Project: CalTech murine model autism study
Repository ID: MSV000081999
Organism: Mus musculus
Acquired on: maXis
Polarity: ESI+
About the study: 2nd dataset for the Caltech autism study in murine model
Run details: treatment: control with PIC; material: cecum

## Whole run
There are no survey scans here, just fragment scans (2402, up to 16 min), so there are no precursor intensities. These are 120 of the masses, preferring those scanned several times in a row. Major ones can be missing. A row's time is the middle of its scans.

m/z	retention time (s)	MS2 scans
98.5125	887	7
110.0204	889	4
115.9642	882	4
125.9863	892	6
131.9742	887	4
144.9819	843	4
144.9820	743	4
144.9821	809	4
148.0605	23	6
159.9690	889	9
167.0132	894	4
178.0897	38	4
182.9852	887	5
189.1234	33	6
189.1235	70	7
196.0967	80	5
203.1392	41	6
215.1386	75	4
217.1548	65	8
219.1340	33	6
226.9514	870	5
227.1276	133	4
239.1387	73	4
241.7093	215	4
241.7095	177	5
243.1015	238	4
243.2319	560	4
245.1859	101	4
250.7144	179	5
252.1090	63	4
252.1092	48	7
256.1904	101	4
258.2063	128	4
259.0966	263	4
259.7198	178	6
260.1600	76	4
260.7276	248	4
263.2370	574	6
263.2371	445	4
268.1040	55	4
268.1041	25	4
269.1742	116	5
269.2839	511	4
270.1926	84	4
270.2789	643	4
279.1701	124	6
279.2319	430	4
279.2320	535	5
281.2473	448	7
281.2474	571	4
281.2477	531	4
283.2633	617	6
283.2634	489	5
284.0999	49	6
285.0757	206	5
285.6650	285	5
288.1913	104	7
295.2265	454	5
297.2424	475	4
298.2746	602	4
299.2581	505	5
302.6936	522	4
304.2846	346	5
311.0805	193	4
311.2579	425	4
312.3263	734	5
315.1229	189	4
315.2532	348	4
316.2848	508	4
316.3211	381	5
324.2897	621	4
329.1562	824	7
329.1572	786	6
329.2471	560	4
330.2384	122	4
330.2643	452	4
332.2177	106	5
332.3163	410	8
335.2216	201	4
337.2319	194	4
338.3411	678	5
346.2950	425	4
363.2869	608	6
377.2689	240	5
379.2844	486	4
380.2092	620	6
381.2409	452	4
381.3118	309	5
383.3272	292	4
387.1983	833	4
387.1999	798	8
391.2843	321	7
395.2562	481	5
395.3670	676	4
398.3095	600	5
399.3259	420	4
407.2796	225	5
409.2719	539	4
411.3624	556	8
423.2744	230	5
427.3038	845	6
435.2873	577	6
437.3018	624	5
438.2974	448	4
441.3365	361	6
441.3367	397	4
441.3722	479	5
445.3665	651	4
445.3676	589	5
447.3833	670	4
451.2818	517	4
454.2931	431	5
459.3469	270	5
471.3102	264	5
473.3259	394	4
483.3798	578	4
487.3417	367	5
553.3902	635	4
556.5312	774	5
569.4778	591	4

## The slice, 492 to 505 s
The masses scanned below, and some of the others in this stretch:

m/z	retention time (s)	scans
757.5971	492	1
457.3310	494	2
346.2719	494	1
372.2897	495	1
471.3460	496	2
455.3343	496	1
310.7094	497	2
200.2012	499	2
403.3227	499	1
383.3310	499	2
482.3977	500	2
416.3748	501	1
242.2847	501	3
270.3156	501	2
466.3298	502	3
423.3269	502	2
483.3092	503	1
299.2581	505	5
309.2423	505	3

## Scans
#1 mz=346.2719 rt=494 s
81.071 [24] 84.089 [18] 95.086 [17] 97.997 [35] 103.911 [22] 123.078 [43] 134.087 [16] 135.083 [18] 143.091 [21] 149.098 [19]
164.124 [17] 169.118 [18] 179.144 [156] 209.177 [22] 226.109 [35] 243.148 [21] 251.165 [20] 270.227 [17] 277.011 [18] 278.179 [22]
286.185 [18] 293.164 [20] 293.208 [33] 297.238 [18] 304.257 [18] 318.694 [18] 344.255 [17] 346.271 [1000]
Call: Ion formula C20H37NNaO2+; adduct and structure open. This ion alone may not settle the call.

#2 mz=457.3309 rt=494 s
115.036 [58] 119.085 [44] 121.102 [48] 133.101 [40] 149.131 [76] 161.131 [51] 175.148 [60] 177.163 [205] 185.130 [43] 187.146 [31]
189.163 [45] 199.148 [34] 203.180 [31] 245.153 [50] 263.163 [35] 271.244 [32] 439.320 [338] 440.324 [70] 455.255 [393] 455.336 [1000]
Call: Ion formula probably C29H45O4+. Some main peaks are unassigned, so the spectrum may be mixed.

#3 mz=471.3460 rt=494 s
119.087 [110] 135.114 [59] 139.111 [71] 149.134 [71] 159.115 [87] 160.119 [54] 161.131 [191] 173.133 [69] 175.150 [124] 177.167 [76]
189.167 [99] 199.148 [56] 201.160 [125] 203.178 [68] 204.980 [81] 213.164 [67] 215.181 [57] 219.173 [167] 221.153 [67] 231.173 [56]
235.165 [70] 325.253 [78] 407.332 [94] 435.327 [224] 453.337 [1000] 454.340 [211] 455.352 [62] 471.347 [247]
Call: Ion C30H47O4+, likely [M+H]+ of C30H46O4; structure open. (p = 0.84).
Possible structures for C30H46O4 [M+H]+ (probability): C=C(C)C1CCC2(C(=O)O)CCC3(C)C(CCC4C5(C)CCC(=O)C(C)(C)C5C(O)CC43C)C12 (0.07); Gypsogenin, CC1(C)CCC2(C(=O)O)CCC3(C)C(=CCC4C5(C)CCC(O)C(C)(C=O)C5CCC43C)C2C1 (0.05); 28-Hydroxy-3-oxoolean-12-en-29-oic acid, CC1(C(=O)O)CCC2(CO)CCC3(C)C(=CCC4C5(C)CCC(=O)C(C)(C)C5CCC43C)C2C1 (0.03); something else (0.85)
Peak assignments: 119.087 C9H11+; 139.111 C9H15O+; 173.133 C13H17+; 199.148 C15H19+; 203.178 C15H23+; 213.164 C16H21+; 215.181 C16H23+; 219.173 C15H23O+; 221.153 C14H21O2+; 231.173 C16H23O+; 325.253 C23H33O+; 407.332 C29H43O+ loss of CH2O2 + H2O; 435.327 C30H43O2+ loss of 2 H2O; 453.337 C30H45O3+ loss of H2O; 471.347 C30H47O4+ (precursor)

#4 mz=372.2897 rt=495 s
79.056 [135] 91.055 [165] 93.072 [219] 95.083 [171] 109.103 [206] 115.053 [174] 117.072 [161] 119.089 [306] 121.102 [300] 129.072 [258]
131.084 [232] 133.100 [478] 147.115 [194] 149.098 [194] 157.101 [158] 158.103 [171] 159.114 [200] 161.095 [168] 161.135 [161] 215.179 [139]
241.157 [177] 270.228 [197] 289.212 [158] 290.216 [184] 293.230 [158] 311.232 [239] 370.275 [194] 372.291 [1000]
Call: Ion formula probably C24H38NO2+.

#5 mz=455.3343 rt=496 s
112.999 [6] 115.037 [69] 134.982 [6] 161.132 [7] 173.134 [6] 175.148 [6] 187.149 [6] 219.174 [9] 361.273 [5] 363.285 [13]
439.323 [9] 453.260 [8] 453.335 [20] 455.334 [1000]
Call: Ion formula probably C24H48NaO6+. (p = 0.54).
Peak assignments: 115.037 C3H8NaO3+; 161.132 C12H17+; 173.134 C13H17+; 175.148 C13H19+; 187.149 C14H19+; 219.174 C15H23O+; 363.285 C21H40NaO3+ loss of C3H8O3; 455.334 C24H48NaO6+ (precursor)

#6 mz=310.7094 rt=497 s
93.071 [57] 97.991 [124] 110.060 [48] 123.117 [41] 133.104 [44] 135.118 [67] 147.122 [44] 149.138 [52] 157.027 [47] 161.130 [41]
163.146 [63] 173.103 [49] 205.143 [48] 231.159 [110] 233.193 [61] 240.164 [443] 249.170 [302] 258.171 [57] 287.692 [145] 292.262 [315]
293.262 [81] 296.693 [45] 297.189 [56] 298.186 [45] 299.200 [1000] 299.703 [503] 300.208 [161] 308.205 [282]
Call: By mass alone: 93.071 C7H9+. No formula scored well. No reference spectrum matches.

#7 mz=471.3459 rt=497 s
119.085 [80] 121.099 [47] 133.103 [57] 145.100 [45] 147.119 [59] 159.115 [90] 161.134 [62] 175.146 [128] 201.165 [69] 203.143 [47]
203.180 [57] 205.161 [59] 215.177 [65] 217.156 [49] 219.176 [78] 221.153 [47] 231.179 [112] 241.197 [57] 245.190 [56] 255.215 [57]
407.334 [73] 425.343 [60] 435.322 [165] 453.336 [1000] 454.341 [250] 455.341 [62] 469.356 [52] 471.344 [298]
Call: Ion formula C30H47O4+; adduct and structure open. (p = 1.00).
Possible structures (probability): Gypsogenin, CC1(C)CCC2(C(=O)O)CCC3(C)C(=CCC4C5(C)CCC(O)C(C)(C=O)C5CCC43C)C2C1 as [M+H]+ (0.16); CC1(C)CCC2(C=O)CCC3(C)C(=CCC4C5(C)CC(O)C(O)C(C)(C=O)C5CCC43C)C2C1 as [M+H]+ (0.06); Dillenic acid C, CC1(C(=O)O)CCC2(C)CCC3(C)C(=CCC4C5(C)C(O)CC(=O)C(C)(C)C5CCC43C)C2C1 as [M+H]+ (0.05); Asiatic Acid, CC1CCC2(C(=O)O)CCC3(C)C(=CCC4C5(C)CC(O)C(O)C(C)(CO)C5CCC43C)C2C1C as [M+H-H2O]+ (0.04); Demethylregelin, CC1C(C(=O)O)CC(O)C2(C)CCC3(C)C(=CCC4C5(C)CCC(=O)C(C)(C)C5CCC43C)C12 as [M+H]+ (0.03); something else (0.66)
Peak assignments: 119.085 C9H11+; 161.134 C12H17+; 201.165 C15H21+; 203.143 C14H19O+; 203.180 C15H23+; 219.176 C15H23O+; 221.153 C14H21O2+; 241.197 C18H25+; 245.190 C17H25O+; 407.334 C29H43O+ loss of CH2O2 + H2O; 425.343 C29H45O2+ loss of CH2O2; 435.322 C30H43O2+ loss of 2 H2O; 453.336 C30H45O3+ loss of H2O; 471.344 C30H47O4+ (precursor)

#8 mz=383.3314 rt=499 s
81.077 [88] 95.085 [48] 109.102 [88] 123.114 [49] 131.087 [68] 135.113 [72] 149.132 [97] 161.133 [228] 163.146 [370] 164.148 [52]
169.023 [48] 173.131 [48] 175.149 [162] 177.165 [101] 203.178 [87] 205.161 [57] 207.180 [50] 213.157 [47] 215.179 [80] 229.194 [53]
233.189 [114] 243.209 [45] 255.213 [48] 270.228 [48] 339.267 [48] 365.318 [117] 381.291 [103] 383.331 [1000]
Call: Ion formula C27H43O+; adduct and structure open. A better scan would help confirm this.

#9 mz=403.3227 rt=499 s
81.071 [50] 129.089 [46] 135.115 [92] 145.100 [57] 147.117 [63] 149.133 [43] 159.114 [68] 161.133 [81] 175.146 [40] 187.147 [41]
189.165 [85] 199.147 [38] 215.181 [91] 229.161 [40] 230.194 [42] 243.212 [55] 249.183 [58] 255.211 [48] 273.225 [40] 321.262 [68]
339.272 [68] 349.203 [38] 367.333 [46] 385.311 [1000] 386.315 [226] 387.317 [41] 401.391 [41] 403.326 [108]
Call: Ion formula C26H43O3+; adduct and structure open. (p = 1.00). Class: Steroids and steroid derivatives.
Peak assignments: 81.071 C6H9+; 145.100 C11H13+; 147.117 C11H15+; 149.133 C11H17+; 161.133 C12H17+; 187.147 C14H19+; 189.165 C14H21+; 215.181 C16H23+; 229.161 C16H21O+; 243.212 C18H27+; 255.211 C19H27+; 385.311 C26H41O2+ loss of H2O

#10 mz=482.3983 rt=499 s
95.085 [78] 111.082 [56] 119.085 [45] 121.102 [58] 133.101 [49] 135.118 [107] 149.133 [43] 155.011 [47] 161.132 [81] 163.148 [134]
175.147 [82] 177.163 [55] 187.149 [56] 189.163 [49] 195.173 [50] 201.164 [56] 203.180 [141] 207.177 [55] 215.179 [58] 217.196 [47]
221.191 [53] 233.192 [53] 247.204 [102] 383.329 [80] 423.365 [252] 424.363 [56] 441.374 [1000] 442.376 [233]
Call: Ion formula probably C32H52NO2+. This ion alone may not settle the call. (p = 0.89).
Peak assignments: 95.085 C7H11+; 111.082 C7H11O+; 119.085 C9H11+; 121.102 C9H13+; 133.101 C10H13+; 135.118 C10H15+; 149.133 C11H17+; 161.132 C12H17+; 163.148 C12H19+; 175.147 C13H19+; 177.163 C13H21+; 187.149 C14H19+; 189.163 C14H21+; 195.173 C13H23O+; 201.164 C15H21+; 203.180 C15H23+; 215.179 C16H23+; 217.196 C16H25+; 221.191 C15H25O+; 247.204 C17H27O+; 383.329 C27H43O+ loss of C5H9NO; 423.365 C30H47O+ loss of C2H5NO; 441.374 C30H49O2+ loss of C2H3N

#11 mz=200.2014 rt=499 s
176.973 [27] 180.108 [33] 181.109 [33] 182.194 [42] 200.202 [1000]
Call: Ion formula probably C12H26NO+.

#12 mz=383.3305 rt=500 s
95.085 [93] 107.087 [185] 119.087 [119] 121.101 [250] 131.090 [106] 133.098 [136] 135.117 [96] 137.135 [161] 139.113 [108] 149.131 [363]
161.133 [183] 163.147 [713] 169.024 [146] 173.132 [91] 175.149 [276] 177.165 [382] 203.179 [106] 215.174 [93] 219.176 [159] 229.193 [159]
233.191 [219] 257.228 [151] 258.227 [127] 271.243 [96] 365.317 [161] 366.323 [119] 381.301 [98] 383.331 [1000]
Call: Ion formula C27H43O+; adduct and structure open. (p = 0.91).
Peak assignments: 95.085 C7H11+; 121.101 C9H13+; 135.117 C10H15+; 139.113 C9H15O+; 149.131 C11H17+; 161.133 C12H17+; 163.147 C12H19+; 173.132 C13H17+; 175.149 C13H19+; 177.165 C13H21+; 203.179 C15H23+; 219.176 C15H23O+; 233.191 C16H25O+; 257.228 C19H29+; 271.243 C20H31+; 383.331 C27H43O+ (precursor)

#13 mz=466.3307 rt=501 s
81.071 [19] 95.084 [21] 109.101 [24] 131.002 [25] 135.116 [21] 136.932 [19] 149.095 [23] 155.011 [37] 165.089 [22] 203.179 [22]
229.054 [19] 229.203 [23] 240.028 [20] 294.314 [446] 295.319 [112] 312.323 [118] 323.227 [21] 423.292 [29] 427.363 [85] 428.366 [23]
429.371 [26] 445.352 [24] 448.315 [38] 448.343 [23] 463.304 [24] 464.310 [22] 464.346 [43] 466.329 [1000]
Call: A weak lead: LPE O-18:1, C23H48NO6P, [M+H]+. (p = 0.58).
Peak assignments: 81.071 C6H9+; 95.084 C7H11+; 109.101 C8H13+; 135.116 C10H15+; 149.095 C10H13O+; 155.011 C3H8O5P+; 203.179 C15H23+; 294.314 C20H40N+; 466.329 C23H49NO6P+ (precursor)

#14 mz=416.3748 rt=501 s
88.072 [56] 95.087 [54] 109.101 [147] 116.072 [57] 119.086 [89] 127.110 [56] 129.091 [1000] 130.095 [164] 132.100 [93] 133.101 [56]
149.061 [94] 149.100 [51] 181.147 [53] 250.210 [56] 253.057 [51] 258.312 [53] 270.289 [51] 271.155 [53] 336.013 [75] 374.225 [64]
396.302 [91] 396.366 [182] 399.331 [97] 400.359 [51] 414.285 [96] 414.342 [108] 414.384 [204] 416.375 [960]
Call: By mass alone: 119.086 C9H11+, 116.072 C5H10NO2+, 109.101 C8H13+. Candidate ion formulas, none certain: C24H50NO4+, score 0.28. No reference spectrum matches.

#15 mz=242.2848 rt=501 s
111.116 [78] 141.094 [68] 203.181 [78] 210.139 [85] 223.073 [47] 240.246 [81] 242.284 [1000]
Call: Ion formula probably C16H36N+.

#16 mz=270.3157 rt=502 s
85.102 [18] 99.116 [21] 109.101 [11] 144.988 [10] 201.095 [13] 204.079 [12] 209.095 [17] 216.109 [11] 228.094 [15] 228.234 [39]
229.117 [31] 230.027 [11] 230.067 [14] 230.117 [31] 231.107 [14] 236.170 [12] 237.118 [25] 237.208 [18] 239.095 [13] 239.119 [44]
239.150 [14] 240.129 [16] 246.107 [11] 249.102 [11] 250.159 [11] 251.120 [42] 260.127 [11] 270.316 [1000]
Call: Ion formula probably C18H40N+.

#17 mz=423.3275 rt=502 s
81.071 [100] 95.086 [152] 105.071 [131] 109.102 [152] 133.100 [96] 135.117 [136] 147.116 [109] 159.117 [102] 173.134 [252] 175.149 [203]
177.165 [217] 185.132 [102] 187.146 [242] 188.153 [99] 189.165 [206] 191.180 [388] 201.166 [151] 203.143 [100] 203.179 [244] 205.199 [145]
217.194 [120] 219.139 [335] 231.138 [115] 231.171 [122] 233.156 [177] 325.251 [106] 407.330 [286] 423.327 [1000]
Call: Ion formula probably C29H43O2+. May be an in-source fragment. (p = 0.71).
Peak assignments: 95.086 C7H11+; 105.071 C8H9+; 109.102 C8H13+; 135.117 C10H15+; 147.116 C11H15+; 159.117 C12H15+; 173.134 C13H17+; 175.149 C13H19+; 177.165 C13H21+; 185.132 C14H17+; 189.165 C14H21+; 191.180 C14H23+; 203.143 C14H19O+; 203.179 C15H23+; 217.194 C16H25+; 219.139 C14H19O2+; 231.138 C15H19O2+; 325.251 C23H33O+ loss of C6H10O; 423.327 C29H43O2+ (precursor)

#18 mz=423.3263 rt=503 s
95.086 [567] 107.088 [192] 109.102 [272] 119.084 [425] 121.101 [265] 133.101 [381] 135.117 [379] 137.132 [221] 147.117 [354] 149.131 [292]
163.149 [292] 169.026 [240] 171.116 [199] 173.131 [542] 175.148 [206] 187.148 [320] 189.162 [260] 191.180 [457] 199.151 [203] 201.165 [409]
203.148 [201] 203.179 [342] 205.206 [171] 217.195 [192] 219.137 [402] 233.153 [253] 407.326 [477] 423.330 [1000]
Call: By mass alone: 163.149 C12H19+, 147.117 C11H15+, 135.117 C10H15+, 133.101 C10H13+, 121.101 C9H13+, 109.102 C8H13+, 95.086 C7H11+. No formula scored well. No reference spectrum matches.

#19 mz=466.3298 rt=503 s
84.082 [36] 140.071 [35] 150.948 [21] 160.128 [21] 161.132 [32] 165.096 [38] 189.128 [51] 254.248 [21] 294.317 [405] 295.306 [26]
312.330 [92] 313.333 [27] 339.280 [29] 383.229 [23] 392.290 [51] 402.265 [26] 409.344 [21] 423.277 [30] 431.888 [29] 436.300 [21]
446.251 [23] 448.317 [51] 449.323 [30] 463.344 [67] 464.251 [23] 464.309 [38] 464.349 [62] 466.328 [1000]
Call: Probably LPE O-18:1, C23H48NO6P, as [M+H]+. (p = 0.75).
Peak assignments: 84.082 C5H10N+; 140.071 C7H10NO2+; 161.132 C12H17+; 189.128 C13H17O+; 254.248 C16H32NO+; 294.317 C20H40N+; 392.290 C20H43NO4P+ loss of C3H6O2; 448.317 C23H47NO5P+ loss of H2O; 466.328 C23H49NO6P+ (precursor)

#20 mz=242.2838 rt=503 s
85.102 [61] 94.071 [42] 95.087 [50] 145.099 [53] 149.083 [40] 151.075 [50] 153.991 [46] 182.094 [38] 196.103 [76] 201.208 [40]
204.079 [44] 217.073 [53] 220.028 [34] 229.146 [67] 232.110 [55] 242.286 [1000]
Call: Ion formula probably C16H36N+.

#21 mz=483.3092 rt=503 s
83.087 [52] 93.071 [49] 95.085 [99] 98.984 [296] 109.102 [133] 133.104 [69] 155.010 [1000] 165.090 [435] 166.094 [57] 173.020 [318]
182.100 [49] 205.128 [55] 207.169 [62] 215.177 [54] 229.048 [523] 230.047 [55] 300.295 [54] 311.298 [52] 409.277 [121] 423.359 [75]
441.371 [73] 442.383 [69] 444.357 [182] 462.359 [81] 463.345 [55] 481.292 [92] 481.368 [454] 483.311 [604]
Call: By mass alone: 109.102 C8H13+, 95.085 C7H11+. No formula scored well. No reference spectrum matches.

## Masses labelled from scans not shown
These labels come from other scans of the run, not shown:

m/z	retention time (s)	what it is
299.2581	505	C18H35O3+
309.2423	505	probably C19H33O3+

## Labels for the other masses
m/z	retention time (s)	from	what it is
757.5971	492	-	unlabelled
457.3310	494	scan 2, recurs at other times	tentatively C29H45O4+ (the spectrum may be mixed) (perhaps background, or a peak's tail)
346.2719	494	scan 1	probably C20H37NNaO2+
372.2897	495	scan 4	tentatively C24H38NO2+
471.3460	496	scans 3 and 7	probably C30H46O4 [M+H]+
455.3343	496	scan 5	tentatively C24H48NaO6+
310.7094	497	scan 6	unlabelled
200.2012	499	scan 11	tentatively C12H26NO+
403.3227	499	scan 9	C26H43O3+
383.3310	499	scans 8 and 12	probably C27H43O+
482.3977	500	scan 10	tentatively C32H52NO2+
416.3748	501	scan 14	unlabelled
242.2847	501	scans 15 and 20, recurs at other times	tentatively C16H36N+ (perhaps background, or a peak's tail)
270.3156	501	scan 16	tentatively C18H40N+
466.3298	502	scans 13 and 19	likely LPE O-18:1, C23H48NO6P [M+H]+
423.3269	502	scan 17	tentatively C29H43O2+
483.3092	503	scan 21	unlabelled